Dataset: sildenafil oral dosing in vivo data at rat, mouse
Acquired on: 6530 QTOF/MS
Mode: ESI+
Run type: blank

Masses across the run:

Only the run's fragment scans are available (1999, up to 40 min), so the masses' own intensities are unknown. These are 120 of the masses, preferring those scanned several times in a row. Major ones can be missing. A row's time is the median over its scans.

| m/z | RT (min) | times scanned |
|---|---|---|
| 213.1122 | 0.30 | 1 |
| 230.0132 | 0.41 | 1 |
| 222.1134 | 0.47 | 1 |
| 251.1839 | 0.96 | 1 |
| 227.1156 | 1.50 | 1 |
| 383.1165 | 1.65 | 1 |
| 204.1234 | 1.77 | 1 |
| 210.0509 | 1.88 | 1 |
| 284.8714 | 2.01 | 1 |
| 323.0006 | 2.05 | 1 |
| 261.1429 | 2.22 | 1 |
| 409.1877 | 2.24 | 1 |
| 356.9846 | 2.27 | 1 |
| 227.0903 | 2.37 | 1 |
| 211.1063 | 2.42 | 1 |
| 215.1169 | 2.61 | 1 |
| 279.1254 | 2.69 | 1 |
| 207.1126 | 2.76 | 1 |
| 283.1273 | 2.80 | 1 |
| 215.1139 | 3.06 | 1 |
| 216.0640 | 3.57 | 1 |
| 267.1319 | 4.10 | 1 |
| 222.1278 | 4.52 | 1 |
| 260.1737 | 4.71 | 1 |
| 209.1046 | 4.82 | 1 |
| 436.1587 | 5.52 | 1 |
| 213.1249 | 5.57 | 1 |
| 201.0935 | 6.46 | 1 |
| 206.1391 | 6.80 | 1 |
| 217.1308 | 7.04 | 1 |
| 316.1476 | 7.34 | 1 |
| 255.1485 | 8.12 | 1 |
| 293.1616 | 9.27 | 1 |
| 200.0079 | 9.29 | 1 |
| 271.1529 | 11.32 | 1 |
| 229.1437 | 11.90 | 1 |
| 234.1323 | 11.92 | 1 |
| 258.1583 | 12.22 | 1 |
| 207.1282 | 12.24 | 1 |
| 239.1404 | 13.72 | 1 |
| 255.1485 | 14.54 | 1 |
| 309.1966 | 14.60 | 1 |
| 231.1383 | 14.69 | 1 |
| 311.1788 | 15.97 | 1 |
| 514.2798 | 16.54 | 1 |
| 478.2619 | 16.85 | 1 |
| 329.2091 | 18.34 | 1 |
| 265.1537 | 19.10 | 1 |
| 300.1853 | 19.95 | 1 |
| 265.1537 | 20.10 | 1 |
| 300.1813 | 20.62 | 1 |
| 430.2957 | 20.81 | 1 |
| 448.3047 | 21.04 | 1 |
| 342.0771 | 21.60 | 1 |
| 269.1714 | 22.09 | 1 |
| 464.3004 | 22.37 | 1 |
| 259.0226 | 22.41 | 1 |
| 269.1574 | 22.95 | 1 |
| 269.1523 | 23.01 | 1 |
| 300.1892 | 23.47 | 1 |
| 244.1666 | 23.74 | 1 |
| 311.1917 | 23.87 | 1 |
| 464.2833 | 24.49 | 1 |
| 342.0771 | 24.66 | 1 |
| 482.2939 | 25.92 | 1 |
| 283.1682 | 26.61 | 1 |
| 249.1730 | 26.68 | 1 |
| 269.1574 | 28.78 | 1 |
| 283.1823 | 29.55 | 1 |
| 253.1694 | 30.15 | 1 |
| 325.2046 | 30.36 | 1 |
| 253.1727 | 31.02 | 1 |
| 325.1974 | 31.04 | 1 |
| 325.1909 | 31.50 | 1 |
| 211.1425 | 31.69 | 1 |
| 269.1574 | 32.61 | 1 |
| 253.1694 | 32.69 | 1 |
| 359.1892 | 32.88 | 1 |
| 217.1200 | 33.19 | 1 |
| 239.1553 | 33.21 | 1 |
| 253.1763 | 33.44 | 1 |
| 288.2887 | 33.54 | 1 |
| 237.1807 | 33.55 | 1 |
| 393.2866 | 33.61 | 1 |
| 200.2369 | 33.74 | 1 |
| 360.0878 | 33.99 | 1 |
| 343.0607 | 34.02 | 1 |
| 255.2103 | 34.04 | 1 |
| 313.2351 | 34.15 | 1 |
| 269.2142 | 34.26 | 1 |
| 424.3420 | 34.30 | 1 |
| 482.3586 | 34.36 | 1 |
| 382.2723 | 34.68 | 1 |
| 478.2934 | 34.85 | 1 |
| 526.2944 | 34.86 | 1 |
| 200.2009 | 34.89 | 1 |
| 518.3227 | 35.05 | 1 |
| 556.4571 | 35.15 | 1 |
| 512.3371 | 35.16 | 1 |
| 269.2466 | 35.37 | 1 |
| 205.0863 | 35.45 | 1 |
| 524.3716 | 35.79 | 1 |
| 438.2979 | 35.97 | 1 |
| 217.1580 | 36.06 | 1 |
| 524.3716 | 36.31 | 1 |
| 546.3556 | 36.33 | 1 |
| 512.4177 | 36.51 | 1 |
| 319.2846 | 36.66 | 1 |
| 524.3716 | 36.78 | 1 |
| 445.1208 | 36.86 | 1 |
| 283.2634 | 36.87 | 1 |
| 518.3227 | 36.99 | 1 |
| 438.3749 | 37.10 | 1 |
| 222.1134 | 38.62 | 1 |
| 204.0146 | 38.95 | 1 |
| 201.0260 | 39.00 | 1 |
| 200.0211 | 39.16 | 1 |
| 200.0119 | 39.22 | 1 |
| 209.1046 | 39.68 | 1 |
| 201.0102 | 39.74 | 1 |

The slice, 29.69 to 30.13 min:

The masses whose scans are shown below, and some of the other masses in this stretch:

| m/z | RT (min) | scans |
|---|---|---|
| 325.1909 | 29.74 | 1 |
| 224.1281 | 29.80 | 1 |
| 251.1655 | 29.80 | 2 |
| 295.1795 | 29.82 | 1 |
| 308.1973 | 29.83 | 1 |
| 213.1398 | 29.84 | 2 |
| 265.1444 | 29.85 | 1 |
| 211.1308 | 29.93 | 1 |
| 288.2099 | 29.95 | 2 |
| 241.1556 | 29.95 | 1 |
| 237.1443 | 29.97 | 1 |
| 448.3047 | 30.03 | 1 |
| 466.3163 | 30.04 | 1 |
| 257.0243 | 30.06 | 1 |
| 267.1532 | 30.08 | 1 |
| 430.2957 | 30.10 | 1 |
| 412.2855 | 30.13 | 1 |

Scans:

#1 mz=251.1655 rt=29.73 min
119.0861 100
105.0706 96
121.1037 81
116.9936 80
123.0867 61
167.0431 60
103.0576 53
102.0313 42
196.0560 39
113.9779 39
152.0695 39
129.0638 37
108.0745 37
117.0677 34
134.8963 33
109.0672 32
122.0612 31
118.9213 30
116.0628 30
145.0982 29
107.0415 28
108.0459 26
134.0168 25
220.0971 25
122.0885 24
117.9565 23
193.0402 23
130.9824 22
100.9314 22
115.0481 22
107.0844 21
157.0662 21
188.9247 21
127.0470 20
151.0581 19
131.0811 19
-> Small ions: 119.0861 C9H11+.

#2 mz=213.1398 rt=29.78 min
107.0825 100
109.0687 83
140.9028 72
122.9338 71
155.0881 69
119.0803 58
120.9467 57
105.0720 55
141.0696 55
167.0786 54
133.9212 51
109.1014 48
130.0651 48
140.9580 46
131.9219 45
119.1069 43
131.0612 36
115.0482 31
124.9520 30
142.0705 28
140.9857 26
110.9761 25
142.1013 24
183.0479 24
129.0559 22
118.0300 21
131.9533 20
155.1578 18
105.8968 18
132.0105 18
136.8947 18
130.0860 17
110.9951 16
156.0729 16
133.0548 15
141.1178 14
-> Small ions: 141.0696 C11H9+, 130.0651 C9H8N+, 109.1014 C8H13+. Commonly read as 130.0651 (indole methylene), though other structures fit.

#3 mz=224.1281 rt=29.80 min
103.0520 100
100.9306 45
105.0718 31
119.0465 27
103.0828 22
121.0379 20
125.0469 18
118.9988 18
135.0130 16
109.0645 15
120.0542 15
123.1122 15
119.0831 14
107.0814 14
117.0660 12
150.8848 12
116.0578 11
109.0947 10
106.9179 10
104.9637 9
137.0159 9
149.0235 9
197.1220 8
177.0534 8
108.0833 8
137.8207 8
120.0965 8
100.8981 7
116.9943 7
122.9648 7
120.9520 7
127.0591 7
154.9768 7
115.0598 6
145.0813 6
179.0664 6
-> Tentative composition C12H18NO3+. Much of the strong signal is not assigned to this ion.

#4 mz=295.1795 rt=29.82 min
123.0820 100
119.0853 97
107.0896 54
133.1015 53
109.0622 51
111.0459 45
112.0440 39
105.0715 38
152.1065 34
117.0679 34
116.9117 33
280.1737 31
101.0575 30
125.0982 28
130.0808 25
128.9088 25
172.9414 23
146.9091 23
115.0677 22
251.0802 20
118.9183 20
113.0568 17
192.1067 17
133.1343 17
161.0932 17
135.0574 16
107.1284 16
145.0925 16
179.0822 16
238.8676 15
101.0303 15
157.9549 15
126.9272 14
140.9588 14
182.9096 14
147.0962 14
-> Small ions: 133.1015 C10H13+, 119.0853 C9H11+.

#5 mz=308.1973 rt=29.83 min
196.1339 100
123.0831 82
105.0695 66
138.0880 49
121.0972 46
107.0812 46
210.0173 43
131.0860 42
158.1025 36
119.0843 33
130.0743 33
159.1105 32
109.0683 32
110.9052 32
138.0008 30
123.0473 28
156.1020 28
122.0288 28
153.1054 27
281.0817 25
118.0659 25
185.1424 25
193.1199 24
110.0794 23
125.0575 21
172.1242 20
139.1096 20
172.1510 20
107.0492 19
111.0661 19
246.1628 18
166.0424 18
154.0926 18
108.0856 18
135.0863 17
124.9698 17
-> Small ions: 156.1020 C8H14NO2+, 131.0860 C10H11+, 121.0972 C4H13N2O2+, 107.0812 C3H11N2O2+, 107.0492 C7H7O+, 105.0695 C8H9+.

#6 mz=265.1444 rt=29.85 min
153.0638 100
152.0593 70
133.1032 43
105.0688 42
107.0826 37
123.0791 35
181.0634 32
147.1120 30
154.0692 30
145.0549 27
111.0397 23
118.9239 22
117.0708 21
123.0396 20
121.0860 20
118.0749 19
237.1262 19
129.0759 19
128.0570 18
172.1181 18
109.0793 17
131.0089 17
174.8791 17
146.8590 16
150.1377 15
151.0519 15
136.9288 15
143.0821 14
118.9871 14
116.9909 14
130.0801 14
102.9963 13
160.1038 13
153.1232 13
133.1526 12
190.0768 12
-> Precursor loses C5H8O4 to 133.1032. Small ions: 121.0860 C5H13O3+.

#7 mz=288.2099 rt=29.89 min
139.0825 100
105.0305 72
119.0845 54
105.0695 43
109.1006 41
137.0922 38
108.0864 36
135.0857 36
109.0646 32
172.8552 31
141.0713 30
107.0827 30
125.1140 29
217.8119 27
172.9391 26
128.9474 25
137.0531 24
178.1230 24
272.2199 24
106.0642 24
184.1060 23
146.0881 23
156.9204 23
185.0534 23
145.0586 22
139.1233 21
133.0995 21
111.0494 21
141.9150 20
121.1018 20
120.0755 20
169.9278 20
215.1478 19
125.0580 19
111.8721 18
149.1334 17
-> Small ions: 139.1233 C8H15N2+, 109.1006 C8H13+.

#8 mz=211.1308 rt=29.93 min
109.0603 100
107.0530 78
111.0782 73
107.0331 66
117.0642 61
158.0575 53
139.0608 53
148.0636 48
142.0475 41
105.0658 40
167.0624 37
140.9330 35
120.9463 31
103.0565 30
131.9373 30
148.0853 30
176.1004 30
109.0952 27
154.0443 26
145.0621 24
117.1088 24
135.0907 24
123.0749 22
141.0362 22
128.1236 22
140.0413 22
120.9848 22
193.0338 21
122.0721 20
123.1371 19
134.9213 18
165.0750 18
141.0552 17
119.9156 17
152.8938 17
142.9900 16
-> Small ions: 105.0658 C3H9N2O2+.

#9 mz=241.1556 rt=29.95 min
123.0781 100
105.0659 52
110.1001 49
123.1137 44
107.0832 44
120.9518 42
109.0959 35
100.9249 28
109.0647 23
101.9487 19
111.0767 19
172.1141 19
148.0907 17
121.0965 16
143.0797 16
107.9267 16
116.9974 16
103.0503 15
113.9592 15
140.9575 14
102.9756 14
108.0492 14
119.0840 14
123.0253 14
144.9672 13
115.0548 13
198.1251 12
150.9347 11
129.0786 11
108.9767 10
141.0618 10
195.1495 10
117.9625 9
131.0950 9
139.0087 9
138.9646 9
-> Tentative composition C12H21N2O3+. A better scan would help confirm this. Much of the strong signal is not assigned to this ion.

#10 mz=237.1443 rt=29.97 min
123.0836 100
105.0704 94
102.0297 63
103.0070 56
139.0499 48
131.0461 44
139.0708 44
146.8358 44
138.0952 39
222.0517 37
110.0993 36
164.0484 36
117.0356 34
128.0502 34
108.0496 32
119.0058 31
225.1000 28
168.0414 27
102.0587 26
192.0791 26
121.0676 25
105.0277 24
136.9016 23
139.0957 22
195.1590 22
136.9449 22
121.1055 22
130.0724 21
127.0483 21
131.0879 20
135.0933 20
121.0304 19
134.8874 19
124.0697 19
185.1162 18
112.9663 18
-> Small ions: 105.0704 C8H9+.

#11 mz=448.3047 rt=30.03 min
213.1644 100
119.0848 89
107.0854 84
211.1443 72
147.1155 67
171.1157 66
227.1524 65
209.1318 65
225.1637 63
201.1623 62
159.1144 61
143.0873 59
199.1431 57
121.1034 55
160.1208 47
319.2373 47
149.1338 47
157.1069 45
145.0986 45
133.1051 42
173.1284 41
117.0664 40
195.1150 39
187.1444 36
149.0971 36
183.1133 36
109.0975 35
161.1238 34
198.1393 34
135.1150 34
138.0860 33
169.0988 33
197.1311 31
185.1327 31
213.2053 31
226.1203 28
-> Tentative composition C26H42NO5+.

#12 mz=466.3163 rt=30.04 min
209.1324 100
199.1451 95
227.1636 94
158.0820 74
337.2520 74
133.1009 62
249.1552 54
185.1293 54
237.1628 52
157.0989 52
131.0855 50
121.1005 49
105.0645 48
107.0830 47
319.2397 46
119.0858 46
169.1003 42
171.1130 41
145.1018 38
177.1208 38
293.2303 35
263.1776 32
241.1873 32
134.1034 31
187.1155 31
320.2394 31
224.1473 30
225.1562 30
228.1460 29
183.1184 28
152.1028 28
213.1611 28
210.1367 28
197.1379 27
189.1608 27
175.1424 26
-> Composition C26H44NO6+; not identified further.

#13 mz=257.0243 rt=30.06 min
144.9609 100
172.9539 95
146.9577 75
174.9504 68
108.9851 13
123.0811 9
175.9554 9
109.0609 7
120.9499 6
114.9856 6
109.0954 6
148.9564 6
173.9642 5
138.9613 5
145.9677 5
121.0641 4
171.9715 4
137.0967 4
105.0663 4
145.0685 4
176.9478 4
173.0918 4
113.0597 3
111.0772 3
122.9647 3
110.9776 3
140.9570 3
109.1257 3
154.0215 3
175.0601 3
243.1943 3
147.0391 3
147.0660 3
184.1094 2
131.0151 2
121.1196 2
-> Reads as inorganic or metal-containing ion.

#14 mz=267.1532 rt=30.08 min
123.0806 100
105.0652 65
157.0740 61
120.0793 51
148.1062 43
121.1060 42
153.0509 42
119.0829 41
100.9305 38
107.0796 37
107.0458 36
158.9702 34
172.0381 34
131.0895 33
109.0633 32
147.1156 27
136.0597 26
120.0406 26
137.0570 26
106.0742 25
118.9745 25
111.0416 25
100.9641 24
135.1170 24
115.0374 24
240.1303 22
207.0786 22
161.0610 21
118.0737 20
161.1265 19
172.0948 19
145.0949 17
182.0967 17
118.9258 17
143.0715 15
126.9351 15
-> Small ions: 135.1170 C10H15+.

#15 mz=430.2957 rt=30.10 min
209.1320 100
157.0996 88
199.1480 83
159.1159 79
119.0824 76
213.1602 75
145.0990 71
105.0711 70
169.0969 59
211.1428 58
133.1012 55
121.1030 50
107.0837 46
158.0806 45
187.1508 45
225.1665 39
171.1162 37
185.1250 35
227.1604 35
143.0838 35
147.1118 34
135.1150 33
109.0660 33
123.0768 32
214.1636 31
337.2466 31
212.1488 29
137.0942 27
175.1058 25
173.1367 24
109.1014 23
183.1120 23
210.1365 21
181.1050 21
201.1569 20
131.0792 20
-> Composition C26H40NO4+; not identified further. Much of the strong signal is not assigned to this ion.

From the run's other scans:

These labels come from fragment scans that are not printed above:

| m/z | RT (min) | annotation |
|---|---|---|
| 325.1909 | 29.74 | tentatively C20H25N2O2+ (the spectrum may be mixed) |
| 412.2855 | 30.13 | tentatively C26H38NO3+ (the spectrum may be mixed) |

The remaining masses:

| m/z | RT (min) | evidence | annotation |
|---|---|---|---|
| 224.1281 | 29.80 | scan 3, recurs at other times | tentatively C12H18NO3+ (the spectrum may be mixed) (perhaps background, or a peak's tail) |
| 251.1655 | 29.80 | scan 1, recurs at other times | no label (perhaps background, or a peak's tail) |
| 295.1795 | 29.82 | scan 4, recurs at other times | no label (perhaps background, or a peak's tail) |
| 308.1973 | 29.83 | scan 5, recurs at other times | no label (perhaps background, or a peak's tail) |
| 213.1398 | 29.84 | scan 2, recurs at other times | no label (perhaps background, or a peak's tail) |
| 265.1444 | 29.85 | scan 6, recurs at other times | no label (perhaps background, or a peak's tail) |
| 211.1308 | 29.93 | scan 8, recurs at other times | no label (perhaps background, or a peak's tail) |
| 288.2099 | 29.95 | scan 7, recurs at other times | no label (perhaps background, or a peak's tail) |
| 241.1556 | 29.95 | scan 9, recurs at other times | tentatively C12H21N2O3+ (the spectrum may be mixed) (perhaps background, or a peak's tail) |
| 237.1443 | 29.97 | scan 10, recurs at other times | no label (perhaps background, or a peak's tail) |
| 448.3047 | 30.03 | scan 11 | tentatively C26H42NO5+ |
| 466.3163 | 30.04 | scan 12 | probably C26H44NO6+ |
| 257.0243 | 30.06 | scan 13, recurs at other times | probably an inorganic or metal-containing ion (perhaps background, or a peak's tail) |
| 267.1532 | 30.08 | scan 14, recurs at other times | no label (perhaps background, or a peak's tail) |
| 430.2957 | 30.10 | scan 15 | probably C26H40NO4+ (the spectrum may be mixed) |